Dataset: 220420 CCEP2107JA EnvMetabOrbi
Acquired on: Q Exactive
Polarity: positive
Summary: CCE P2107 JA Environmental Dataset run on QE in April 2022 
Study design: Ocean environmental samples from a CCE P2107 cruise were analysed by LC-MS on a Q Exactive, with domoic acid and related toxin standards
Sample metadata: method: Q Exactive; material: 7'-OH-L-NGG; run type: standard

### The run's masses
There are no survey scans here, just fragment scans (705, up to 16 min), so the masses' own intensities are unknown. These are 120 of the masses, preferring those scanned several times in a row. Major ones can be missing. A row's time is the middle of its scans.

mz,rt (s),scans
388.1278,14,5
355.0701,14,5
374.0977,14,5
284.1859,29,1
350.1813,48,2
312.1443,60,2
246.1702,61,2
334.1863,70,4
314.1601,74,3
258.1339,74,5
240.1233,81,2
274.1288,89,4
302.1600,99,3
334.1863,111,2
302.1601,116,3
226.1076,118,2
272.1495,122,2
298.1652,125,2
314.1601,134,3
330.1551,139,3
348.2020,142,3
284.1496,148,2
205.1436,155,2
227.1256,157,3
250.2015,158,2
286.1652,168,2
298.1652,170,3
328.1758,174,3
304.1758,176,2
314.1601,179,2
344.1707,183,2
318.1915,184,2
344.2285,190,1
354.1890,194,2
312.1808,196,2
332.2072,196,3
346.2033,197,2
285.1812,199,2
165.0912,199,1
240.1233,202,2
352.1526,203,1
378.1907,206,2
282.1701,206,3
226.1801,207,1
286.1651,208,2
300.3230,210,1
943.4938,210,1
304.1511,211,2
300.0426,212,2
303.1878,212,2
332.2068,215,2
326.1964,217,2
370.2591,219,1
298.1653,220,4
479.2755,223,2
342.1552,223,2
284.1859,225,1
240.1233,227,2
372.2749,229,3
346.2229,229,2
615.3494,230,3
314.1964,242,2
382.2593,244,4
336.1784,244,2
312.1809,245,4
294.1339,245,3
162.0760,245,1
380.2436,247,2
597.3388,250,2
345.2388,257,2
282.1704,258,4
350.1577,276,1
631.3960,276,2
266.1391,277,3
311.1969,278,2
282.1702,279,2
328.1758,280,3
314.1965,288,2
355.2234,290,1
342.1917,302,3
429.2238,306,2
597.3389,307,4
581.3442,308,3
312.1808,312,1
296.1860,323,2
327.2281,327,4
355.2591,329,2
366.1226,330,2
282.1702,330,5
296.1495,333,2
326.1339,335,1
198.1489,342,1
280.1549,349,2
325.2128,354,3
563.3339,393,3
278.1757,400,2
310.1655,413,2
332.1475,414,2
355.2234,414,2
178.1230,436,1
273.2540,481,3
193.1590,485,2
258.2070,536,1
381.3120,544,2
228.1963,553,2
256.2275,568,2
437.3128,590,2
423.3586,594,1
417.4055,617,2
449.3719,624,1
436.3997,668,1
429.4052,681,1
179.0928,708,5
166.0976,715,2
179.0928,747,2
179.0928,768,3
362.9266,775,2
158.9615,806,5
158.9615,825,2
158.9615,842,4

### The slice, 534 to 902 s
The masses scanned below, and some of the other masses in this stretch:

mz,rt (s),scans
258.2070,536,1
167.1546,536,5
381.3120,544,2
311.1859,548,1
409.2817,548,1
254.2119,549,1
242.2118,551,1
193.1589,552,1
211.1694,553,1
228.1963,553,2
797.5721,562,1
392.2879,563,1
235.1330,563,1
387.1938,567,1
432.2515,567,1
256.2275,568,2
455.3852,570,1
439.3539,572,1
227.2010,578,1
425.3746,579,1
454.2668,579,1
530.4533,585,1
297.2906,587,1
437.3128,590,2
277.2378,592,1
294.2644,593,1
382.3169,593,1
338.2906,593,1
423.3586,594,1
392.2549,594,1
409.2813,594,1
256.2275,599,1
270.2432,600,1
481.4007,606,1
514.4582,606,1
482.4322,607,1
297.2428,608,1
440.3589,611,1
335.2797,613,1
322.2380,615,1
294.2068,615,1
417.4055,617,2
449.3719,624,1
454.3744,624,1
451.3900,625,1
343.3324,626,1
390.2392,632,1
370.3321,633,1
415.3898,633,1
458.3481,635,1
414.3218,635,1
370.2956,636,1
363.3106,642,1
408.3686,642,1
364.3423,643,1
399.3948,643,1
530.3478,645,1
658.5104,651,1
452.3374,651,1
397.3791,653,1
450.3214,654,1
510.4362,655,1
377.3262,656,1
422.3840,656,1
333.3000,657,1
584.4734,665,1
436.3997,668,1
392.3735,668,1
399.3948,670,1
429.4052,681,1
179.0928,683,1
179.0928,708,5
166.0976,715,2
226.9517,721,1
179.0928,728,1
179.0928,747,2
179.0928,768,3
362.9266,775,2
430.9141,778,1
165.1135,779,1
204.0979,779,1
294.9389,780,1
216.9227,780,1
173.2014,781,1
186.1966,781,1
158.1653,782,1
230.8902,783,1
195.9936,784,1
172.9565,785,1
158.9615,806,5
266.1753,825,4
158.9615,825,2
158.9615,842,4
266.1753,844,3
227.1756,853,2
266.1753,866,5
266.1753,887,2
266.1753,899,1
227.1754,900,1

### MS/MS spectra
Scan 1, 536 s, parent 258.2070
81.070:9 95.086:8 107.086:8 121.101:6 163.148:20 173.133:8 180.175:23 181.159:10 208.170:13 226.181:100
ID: C14H28NO3+; most likely C14H27NO3 as [M+H]+. No structure assigned.
Peak assignments: 81.070: C6H9+; 95.086: C7H11+; 107.086: C8H11+; 121.101: C9H13+; 163.148: C12H19+; 173.133: C13H17+; 180.175: C12H22N+ (C2H6O3 lost); 181.159: C12H21O+ (C2H7NO2 lost); 208.170: C13H22NO+; 226.181: C13H24NO2+ (CH4O lost)
Possible structures for C14H27NO3 [M+H]+ (probability): COC(=O)CCCCCCCCCCCC(N)=O (in silico), p=9%; 14-amino-14-oxotetradecanoic acid, NC(=O)CCCCCCCCCCCCC(=O)O (in silico), p=3%; something else, p=88%

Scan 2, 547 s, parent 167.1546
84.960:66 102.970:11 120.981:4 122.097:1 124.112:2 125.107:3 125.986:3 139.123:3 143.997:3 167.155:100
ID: Ion formula probably C10H19N2+. This spectrum alone may not be enough to confirm it.

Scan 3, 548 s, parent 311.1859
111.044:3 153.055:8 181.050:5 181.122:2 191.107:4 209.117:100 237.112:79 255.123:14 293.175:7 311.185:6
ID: C17H27O5+; most likely C17H26O5 as [M+H]+. No structure assigned.
Peak assignments: 153.055: C8H9O3+; 181.050: C9H9O4+; 209.117: C12H17O3+; 237.112: C13H17O4+ (C4H10O lost); 255.123: C13H19O5+ (C4H8 lost); 293.175: C17H25O4+ (H2O lost); 311.185: C17H27O5+ (precursor)

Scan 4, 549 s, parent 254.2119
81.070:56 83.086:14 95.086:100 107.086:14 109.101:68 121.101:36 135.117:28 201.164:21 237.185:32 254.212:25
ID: Ion formula C15H28NO2+; adduct and structure open.
Peak assignments: 81.070: C6H9+; 83.086: C6H11+; 95.086: C7H11+; 107.086: C8H11+; 109.101: C8H13+; 121.101: C9H13+; 135.117: C10H15+; 201.164: C15H21+ (2 H2O + NH3 lost); 237.185: C15H25O2+ (NH3 lost); 254.212: C15H28NO2+ (precursor)

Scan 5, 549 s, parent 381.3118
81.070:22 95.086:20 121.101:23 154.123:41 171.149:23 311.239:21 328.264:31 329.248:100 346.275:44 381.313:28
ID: Ion formula probably C22H41N2O3+. This spectrum alone may not be enough to confirm it.
Peak assignments: 81.070: C6H9+; 95.086: C7H11+; 121.101: C9H13+; 154.123: C9H16NO+; 171.149: C9H19N2O+; 328.264: C22H34NO+ (2 H2O + NH3 lost); 346.275: C22H36NO2+ (H2O + NH3 lost); 381.313: C22H41N2O3+ (precursor)

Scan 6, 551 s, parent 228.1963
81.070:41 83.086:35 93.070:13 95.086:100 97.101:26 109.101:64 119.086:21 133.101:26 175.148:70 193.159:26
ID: Ion formula C13H26NO2+; adduct and structure open. Likely class: Fatty Acyls.
Peak assignments: 81.070: C6H9+; 83.086: C6H11+; 93.070: C7H9+; 95.086: C7H11+; 97.101: C7H13+; 109.101: C8H13+; 119.086: C9H11+; 133.101: C10H13+; 175.148: C13H19+ (2 H2O + NH3 lost); 193.159: C13H21O+ (H2O + NH3 lost)

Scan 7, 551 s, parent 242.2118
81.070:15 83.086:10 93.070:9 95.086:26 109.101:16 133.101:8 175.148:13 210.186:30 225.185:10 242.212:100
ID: Ion formula C14H28NO2+; adduct and structure open.
Peak assignments: 81.070: C6H9+; 83.086: C6H11+; 93.070: C7H9+; 95.086: C7H11+; 109.101: C8H13+; 133.101: C10H13+; 175.148: C13H19+; 210.186: C13H24NO+ (CH4O lost); 225.185: C14H25O2+ (NH3 lost); 242.212: C14H28NO2+ (precursor)

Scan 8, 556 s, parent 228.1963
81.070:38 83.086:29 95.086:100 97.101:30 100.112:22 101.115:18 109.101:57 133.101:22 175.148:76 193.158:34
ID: Ion formula C13H26NO2+; adduct and structure open.
Peak assignments: 81.070: C6H9+; 83.086: C6H11+; 95.086: C7H11+; 97.101: C7H13+; 100.112: C6H14N+; 109.101: C8H13+; 133.101: C10H13+; 175.148: C13H19+ (2 H2O + NH3 lost); 193.158: C13H21O+ (H2O + NH3 lost)

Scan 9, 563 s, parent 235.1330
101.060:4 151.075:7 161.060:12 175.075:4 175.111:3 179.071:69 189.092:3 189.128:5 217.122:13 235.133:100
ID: Ion formula C14H19O3+; adduct and structure open.
Peak assignments: 101.060: C5H9O2+; 151.075: C9H11O2+ (C5H8O lost); 161.060: C10H9O2+ (C4H10O lost); 175.075: C11H11O2+ (C3H8O lost); 175.111: C12H15O+ (C2H4O2 lost); 179.071: C10H11O3+ (C4H8 lost); 189.092: C12H13O2+ (C2H6O lost); 189.128: C13H17O+ (CH2O2 lost); 217.122: C14H17O2+ (H2O lost); 235.133: C14H19O3+ (precursor)

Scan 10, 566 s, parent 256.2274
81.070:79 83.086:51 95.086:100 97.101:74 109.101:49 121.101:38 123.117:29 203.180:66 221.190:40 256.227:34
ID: Ion formula C15H30NO2+; adduct and structure open.
Peak assignments: 81.070: C6H9+; 83.086: C6H11+; 95.086: C7H11+; 97.101: C7H13+; 109.101: C8H13+; 121.101: C9H13+; 123.117: C9H15+; 203.180: C15H23+ (2 H2O + NH3 lost); 221.190: C15H25O+ (H2O + NH3 lost); 256.227: C15H30NO2+ (precursor)

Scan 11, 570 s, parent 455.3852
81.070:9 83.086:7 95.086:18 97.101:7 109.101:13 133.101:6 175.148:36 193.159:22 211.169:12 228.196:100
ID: Ion formula probably C26H51N2O4+.
Peak assignments: 81.070: C6H9+; 83.086: C6H11+; 95.086: C7H11+; 97.101: C7H13+; 109.101: C8H13+; 133.101: C10H13+; 175.148: C13H19+; 193.159: C13H21O+; 211.169: C13H23O2+; 228.196: C13H26NO2+

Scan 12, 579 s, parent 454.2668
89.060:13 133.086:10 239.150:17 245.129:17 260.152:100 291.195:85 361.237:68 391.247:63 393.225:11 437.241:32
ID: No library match. Formula: undetermined. Losses from the precursor: NH3 to 437.241. Fragments with one fitting formula: 133.086 C6H13O3+, 89.060 C4H9O2+.

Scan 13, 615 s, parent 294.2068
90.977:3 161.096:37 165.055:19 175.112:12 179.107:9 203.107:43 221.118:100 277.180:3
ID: Ion formula C17H28NO3+; adduct and structure open. Likely class: Benzene and substituted derivatives.
Peak assignments: 161.096: C11H13O+; 165.055: C9H9O3+; 175.112: C12H15O+; 179.107: C11H15O2+; 221.118: C13H17O3+ (C4H11N lost)

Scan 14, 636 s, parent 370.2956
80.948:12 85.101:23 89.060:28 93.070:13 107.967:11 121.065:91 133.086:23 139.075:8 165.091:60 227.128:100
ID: C21H40NO4+; most likely C21H36O4 as [M+NH4]+. No structure assigned.
Peak assignments: 85.101: C6H13+; 93.070: C7H9+; 121.065: C8H9O+; 139.075: C8H11O2+; 165.091: C10H13O2+; 227.128: C12H19O4+
Possible structures for C21H36O4 [M+NH4]+ (probability): CCCCCCC(C)(C)c1ccc(OCCOCCOCCO)cc1, p=29%; something else, p=71%

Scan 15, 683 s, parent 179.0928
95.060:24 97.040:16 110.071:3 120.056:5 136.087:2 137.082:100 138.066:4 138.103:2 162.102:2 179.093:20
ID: Ion formula C8H11N4O+; adduct and structure open.
Peak assignments: 95.060: C5H7N2+ (C3H4N2O lost); 97.040: C4H5N2O+ (C4H6N2 lost); 120.056: C6H6N3+ (C2H5NO lost); 137.082: C6H9N4+ (C2H2O lost); 179.093: C8H11N4O+ (precursor)

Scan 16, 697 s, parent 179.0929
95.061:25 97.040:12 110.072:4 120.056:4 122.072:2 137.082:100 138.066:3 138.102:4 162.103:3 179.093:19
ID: Ion formula C8H11N4O+; adduct and structure open.
Peak assignments: 95.061: C5H7N2+ (C3H4N2O lost); 97.040: C4H5N2O+ (C4H6N2 lost); 137.082: C6H9N4+ (C2H2O lost); 179.093: C8H11N4O+ (precursor)

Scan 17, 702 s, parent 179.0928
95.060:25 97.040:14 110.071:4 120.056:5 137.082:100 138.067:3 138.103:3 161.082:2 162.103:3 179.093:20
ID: Ion formula C8H11N4O+; adduct and structure open.
Peak assignments: 95.060: C5H7N2+ (C3H4N2O lost); 97.040: C4H5N2O+ (C4H6N2 lost); 110.071: C5H8N3+ (C3H3NO lost); 120.056: C6H6N3+ (C2H5NO lost); 137.082: C6H9N4+ (C2H2O lost); 179.093: C8H11N4O+ (precursor)

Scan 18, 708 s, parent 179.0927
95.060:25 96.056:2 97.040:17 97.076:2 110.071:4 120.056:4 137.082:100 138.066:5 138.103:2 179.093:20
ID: Ion formula C8H11N4O+; adduct and structure open.
Peak assignments: 95.060: C5H7N2+ (C3H4N2O lost); 97.040: C4H5N2O+ (C4H6N2 lost); 110.071: C5H8N3+ (C3H3NO lost); 137.082: C6H9N4+ (C2H2O lost); 138.066: C6H8N3O+ (C2H3N lost); 179.093: C8H11N4O+ (precursor)

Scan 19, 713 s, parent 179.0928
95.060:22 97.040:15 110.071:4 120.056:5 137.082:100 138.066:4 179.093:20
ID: Ion formula C8H11N4O+; adduct and structure open.
Peak assignments: 95.060: C5H7N2+ (C3H4N2O lost); 97.040: C4H5N2O+ (C4H6N2 lost); 120.056: C6H6N3+ (C2H5NO lost); 137.082: C6H9N4+ (C2H2O lost); 179.093: C8H11N4O+ (precursor)

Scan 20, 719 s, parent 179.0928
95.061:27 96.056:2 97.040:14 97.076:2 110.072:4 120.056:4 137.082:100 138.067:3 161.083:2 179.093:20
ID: Ion formula C8H11N4O+; adduct and structure open.
Peak assignments: 95.061: C5H7N2+ (C3H4N2O lost); 97.040: C4H5N2O+ (C4H6N2 lost); 110.072: C5H8N3+ (C3H3NO lost); 120.056: C6H6N3+ (C2H5NO lost); 137.082: C6H9N4+ (C2H2O lost); 179.093: C8H11N4O+ (precursor)

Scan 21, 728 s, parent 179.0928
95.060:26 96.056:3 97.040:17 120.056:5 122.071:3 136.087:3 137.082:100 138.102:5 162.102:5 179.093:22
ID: Ion formula C8H11N4O+; adduct and structure open.
Peak assignments: 95.060: C5H7N2+ (C3H4N2O lost); 97.040: C4H5N2O+ (C4H6N2 lost); 120.056: C6H6N3+ (C2H5NO lost); 137.082: C6H9N4+ (C2H2O lost); 179.093: C8H11N4O+ (precursor)

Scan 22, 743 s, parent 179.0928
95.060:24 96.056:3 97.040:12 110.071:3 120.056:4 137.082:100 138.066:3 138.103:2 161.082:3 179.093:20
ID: Ion formula C8H11N4O+; adduct and structure open.
Peak assignments: 95.060: C5H7N2+ (C3H4N2O lost); 97.040: C4H5N2O+ (C4H6N2 lost); 120.056: C6H6N3+ (C2H5NO lost); 137.082: C6H9N4+ (C2H2O lost); 179.093: C8H11N4O+ (precursor)

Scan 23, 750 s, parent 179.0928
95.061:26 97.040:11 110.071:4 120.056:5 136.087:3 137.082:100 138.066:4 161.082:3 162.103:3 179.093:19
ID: Ion formula C8H11N4O+; adduct and structure open.
Peak assignments: 95.061: C5H7N2+ (C3H4N2O lost); 97.040: C4H5N2O+ (C4H6N2 lost); 120.056: C6H6N3+ (C2H5NO lost); 137.082: C6H9N4+ (C2H2O lost); 179.093: C8H11N4O+ (precursor)

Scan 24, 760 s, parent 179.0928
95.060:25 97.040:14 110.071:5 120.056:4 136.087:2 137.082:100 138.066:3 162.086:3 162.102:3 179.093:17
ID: Ion formula C8H11N4O+; adduct and structure open.
Peak assignments: 95.060: C5H7N2+ (C3H4N2O lost); 97.040: C4H5N2O+ (C4H6N2 lost); 110.071: C5H8N3+ (C3H3NO lost); 137.082: C6H9N4+ (C2H2O lost); 179.093: C8H11N4O+ (precursor)

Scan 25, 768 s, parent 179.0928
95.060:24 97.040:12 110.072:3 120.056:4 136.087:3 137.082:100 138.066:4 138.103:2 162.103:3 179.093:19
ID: Ion formula C8H11N4O+; adduct and structure open.
Peak assignments: 95.060: C5H7N2+ (C3H4N2O lost); 97.040: C4H5N2O+ (C4H6N2 lost); 120.056: C6H6N3+ (C2H5NO lost); 137.082: C6H9N4+ (C2H2O lost); 179.093: C8H11N4O+ (precursor)

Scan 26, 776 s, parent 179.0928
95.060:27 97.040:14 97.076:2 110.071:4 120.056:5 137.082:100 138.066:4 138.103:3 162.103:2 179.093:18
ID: Ion formula C8H11N4O+; adduct and structure open.
Peak assignments: 95.060: C5H7N2+ (C3H4N2O lost); 97.040: C4H5N2O+ (C4H6N2 lost); 120.056: C6H6N3+ (C2H5NO lost); 137.082: C6H9N4+ (C2H2O lost); 179.093: C8H11N4O+ (precursor)

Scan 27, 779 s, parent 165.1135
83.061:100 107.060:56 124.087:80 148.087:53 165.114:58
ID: Ion formula C8H13N4+; adduct and structure open.
Peak assignments: 83.061: C4H7N2+ (C4H6N2 lost); 107.060: C6H7N2+ (C2H6N2 lost); 124.087: C6H10N3+ (C2H3N lost); 148.087: C8H10N3+ (NH3 lost); 165.114: C8H13N4+ (precursor)

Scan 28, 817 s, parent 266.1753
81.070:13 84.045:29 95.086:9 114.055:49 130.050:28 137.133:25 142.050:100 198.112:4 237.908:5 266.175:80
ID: Ion formula C15H24NO3+; adduct and structure open.
Peak assignments: 81.070: C6H9+; 84.045: C4H6NO+; 95.086: C7H11+; 114.055: C5H8NO2+; 137.133: C10H17+; 142.050: C6H8NO3+; 198.112: C10H16NO3+ (C5H8 lost); 266.175: C15H24NO3+ (precursor)

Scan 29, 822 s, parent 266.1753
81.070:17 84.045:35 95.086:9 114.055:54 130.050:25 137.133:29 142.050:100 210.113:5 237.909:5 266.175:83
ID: Ion formula C15H24NO3+; adduct and structure open.
Peak assignments: 81.070: C6H9+; 84.045: C4H6NO+; 95.086: C7H11+; 114.055: C5H8NO2+; 137.133: C10H17+; 142.050: C6H8NO3+; 210.113: C11H16NO3+ (C4H8 lost); 266.175: C15H24NO3+ (precursor)

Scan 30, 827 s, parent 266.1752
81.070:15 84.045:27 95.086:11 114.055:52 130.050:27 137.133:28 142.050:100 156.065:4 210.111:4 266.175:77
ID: Ion formula C15H24NO3+; adduct and structure open.
Peak assignments: 81.070: C6H9+; 84.045: C4H6NO+; 95.086: C7H11+; 114.055: C5H8NO2+; 137.133: C10H17+; 142.050: C6H8NO3+; 156.065: C7H10NO3+; 266.175: C15H24NO3+ (precursor)

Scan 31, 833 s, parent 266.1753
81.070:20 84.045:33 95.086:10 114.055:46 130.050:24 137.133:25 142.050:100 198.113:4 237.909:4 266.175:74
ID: Ion formula C15H24NO3+; adduct and structure open.
Peak assignments: 81.070: C6H9+; 84.045: C4H6NO+; 95.086: C7H11+; 114.055: C5H8NO2+; 137.133: C10H17+; 142.050: C6H8NO3+; 198.113: C10H16NO3+ (C5H8 lost); 266.175: C15H24NO3+ (precursor)

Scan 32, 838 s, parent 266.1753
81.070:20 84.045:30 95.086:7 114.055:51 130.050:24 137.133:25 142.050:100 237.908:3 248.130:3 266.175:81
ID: Ion formula C15H24NO3+; adduct and structure open.
Peak assignments: 81.070: C6H9+; 84.045: C4H6NO+; 95.086: C7H11+; 114.055: C5H8NO2+; 137.133: C10H17+; 142.050: C6H8NO3+; 266.175: C15H24NO3+ (precursor)

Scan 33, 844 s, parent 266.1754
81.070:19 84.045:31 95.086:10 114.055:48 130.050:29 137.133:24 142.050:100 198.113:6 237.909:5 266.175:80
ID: Ion formula C15H24NO3+; adduct and structure open.
Peak assignments: 81.070: C6H9+; 84.045: C4H6NO+; 95.086: C7H11+; 114.055: C5H8NO2+; 137.133: C10H17+; 142.050: C6H8NO3+; 198.113: C10H16NO3+ (C5H8 lost); 266.175: C15H24NO3+ (precursor)

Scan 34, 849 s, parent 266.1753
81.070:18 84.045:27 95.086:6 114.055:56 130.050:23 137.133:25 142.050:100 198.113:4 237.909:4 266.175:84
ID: Ion formula C15H24NO3+; adduct and structure open.
Peak assignments: 81.070: C6H9+; 84.045: C4H6NO+; 95.086: C7H11+; 114.055: C5H8NO2+; 137.133: C10H17+; 142.050: C6H8NO3+; 266.175: C15H24NO3+ (precursor)

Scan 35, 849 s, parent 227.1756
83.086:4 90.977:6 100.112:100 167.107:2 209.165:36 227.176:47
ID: Ion formula C12H23N2O2+; adduct and structure open.
Peak assignments: 83.086: C6H11+; 100.112: C6H14N+; 209.165: C12H21N2O+ (H2O lost); 227.176: C12H23N2O2+ (precursor)

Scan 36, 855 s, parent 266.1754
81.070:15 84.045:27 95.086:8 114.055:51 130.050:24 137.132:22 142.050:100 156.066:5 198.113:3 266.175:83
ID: Ion formula C15H24NO3+; adduct and structure open.
Peak assignments: 81.070: C6H9+; 84.045: C4H6NO+; 95.086: C7H11+; 114.055: C5H8NO2+; 137.132: C10H17+; 142.050: C6H8NO3+; 156.066: C7H10NO3+; 266.175: C15H24NO3+ (precursor)

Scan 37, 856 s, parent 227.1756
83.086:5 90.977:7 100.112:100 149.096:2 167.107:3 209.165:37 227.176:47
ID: Ion formula C12H23N2O2+; adduct and structure open.
Peak assignments: 83.086: C6H11+; 100.112: C6H14N+; 209.165: C12H21N2O+ (H2O lost); 227.176: C12H23N2O2+ (precursor)

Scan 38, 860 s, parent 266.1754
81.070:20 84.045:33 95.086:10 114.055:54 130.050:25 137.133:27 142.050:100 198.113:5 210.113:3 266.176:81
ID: Ion formula C15H24NO3+; adduct and structure open.
Peak assignments: 81.070: C6H9+; 84.045: C4H6NO+; 95.086: C7H11+; 114.055: C5H8NO2+; 137.133: C10H17+; 142.050: C6H8NO3+; 198.113: C10H16NO3+ (C5H8 lost); 266.176: C15H24NO3+ (precursor)

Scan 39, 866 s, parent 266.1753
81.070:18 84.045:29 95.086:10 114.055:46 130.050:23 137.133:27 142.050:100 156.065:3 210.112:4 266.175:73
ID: Ion formula C15H24NO3+; adduct and structure open.
Peak assignments: 81.070: C6H9+; 84.045: C4H6NO+; 95.086: C7H11+; 114.055: C5H8NO2+; 137.133: C10H17+; 142.050: C6H8NO3+; 266.175: C15H24NO3+ (precursor)

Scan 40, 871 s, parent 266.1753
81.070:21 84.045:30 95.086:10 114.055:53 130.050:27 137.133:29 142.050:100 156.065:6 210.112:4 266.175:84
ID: Ion formula C15H24NO3+; adduct and structure open.
Peak assignments: 81.070: C6H9+; 84.045: C4H6NO+; 95.086: C7H11+; 114.055: C5H8NO2+; 137.133: C10H17+; 142.050: C6H8NO3+; 156.065: C7H10NO3+; 210.112: C11H16NO3+ (C4H8 lost); 266.175: C15H24NO3+ (precursor)

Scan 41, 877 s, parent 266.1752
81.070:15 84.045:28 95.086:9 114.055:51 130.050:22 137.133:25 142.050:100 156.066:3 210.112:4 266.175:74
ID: Ion formula C15H24NO3+; adduct and structure open.
Peak assignments: 81.070: C6H9+; 84.045: C4H6NO+; 95.086: C7H11+; 114.055: C5H8NO2+; 137.133: C10H17+; 142.050: C6H8NO3+; 210.112: C11H16NO3+ (C4H8 lost); 266.175: C15H24NO3+ (precursor)

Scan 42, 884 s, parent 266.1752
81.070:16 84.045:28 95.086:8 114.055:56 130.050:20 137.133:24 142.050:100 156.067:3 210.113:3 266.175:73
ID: Ion formula C15H24NO3+; adduct and structure open.
Peak assignments: 81.070: C6H9+; 84.045: C4H6NO+; 95.086: C7H11+; 114.055: C5H8NO2+; 137.133: C10H17+; 142.050: C6H8NO3+; 266.175: C15H24NO3+ (precursor)

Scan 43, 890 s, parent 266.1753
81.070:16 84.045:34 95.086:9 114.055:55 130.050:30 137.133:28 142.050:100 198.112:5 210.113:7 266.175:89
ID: Ion formula C15H24NO3+; adduct and structure open.
Peak assignments: 81.070: C6H9+; 84.045: C4H6NO+; 95.086: C7H11+; 114.055: C5H8NO2+; 137.133: C10H17+; 142.050: C6H8NO3+; 210.113: C11H16NO3+ (C4H8 lost); 266.175: C15H24NO3+ (precursor)

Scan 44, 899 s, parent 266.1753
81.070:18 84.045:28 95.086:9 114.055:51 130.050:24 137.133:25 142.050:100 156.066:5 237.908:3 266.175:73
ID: Ion formula C15H24NO3+; adduct and structure open.
Peak assignments: 81.070: C6H9+; 84.045: C4H6NO+; 95.086: C7H11+; 114.055: C5H8NO2+; 137.133: C10H17+; 142.050: C6H8NO3+; 156.066: C7H10NO3+; 266.175: C15H24NO3+ (precursor)

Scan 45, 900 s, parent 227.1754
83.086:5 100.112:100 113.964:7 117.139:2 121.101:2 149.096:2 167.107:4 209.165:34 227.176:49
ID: Ion formula C12H23N2O2+; adduct and structure open.
Peak assignments: 83.086: C6H11+; 100.112: C6H14N+; 209.165: C12H21N2O+ (H2O lost); 227.176: C12H23N2O2+ (precursor)

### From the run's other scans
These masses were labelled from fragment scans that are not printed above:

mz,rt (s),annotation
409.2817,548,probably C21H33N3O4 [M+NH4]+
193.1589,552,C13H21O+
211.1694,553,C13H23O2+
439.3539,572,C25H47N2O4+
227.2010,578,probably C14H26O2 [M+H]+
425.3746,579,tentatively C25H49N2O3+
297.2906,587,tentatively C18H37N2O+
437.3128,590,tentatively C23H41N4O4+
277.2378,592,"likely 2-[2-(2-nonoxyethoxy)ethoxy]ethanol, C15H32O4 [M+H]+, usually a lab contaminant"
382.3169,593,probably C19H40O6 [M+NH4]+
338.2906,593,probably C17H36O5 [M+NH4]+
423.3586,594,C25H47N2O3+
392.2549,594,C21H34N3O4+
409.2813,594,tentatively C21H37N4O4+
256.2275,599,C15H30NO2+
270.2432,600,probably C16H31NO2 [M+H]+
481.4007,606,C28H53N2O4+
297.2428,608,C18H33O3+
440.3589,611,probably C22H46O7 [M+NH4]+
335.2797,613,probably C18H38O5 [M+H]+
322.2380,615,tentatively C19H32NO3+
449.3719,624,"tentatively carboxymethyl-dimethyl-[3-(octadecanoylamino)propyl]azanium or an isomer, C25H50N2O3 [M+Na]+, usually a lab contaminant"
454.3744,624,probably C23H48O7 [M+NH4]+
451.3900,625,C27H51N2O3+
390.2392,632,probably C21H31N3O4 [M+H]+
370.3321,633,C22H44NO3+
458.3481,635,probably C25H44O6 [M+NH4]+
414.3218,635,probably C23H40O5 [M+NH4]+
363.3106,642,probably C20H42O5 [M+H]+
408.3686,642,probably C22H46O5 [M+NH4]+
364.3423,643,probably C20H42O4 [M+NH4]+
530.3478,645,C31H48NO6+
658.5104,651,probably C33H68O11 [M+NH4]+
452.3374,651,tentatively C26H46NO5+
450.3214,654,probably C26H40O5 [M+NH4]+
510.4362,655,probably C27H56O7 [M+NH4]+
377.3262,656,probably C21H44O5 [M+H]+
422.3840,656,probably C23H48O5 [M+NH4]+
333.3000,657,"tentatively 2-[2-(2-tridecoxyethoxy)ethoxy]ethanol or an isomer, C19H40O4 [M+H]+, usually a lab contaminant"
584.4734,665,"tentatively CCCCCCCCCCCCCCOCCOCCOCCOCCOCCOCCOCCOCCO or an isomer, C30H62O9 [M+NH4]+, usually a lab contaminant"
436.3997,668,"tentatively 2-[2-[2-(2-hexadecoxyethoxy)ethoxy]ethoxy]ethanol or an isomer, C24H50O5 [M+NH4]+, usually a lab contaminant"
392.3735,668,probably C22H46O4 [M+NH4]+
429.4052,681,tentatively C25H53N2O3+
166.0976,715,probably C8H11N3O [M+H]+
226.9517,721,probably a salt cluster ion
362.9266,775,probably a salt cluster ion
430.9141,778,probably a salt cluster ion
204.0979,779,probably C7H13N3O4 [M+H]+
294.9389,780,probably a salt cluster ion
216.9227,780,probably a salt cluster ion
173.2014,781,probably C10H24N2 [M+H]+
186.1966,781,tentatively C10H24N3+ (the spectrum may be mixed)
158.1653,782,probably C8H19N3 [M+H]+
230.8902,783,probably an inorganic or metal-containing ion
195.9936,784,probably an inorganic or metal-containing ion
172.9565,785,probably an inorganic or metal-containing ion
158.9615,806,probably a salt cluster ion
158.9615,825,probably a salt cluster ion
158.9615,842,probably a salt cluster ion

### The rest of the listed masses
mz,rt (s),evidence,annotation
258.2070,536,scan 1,probably C14H27NO3 [M+H]+
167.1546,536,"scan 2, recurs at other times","tentatively C10H19N2+ (perhaps background, or a peak's tail)"
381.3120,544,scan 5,tentatively C22H41N2O3+
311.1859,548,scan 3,probably C17H26O5 [M+H]+
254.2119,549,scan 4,C15H28NO2+
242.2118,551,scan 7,C14H28NO2+
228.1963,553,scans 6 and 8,C13H26NO2+
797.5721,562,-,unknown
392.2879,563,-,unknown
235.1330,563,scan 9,C14H19O3+
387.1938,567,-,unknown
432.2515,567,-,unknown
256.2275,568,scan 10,C15H30NO2+
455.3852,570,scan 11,tentatively C26H51N2O4+
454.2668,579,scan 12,unknown
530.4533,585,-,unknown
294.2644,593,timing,"probably [M+NH4]+ of the molecule that gives 277.2378 (likely 2-[2-(2-nonoxyethoxy)ethoxy]ethanol), usually a lab contaminant"
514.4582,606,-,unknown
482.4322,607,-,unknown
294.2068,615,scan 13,C17H28NO3+
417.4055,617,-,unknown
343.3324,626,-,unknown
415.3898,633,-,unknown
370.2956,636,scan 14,probably C21H36O4 [M+NH4]+
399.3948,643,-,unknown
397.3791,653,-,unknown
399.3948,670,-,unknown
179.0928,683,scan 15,C8H11N4O+
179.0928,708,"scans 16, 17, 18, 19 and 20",C8H11N4O+
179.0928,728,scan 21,C8H11N4O+
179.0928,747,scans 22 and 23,C8H11N4O+
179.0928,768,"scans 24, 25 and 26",C8H11N4O+
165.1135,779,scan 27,C8H13N4+
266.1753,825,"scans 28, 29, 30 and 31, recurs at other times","C15H24NO3+ (perhaps background, or a peak's tail)"
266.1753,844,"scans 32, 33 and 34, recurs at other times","C15H24NO3+ (perhaps background, or a peak's tail)"
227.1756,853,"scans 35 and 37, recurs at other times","C12H23N2O2+ (perhaps background, or a peak's tail)"
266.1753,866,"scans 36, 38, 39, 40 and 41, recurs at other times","C15H24NO3+ (perhaps background, or a peak's tail)"
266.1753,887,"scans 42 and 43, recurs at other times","C15H24NO3+ (perhaps background, or a peak's tail)"
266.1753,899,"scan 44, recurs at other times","C15H24NO3+ (perhaps background, or a peak's tail)"
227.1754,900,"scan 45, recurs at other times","C12H23N2O2+ (perhaps background, or a peak's tail)"

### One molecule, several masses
- At 592 s, 2 masses probably come from one molecule, likely 2-[2-(2-nonoxyethoxy)ethoxy]ethanol (C15H32O4), usually a lab contaminant: 277.2378 [M+H]+ and 294.2644 [M+NH4]+.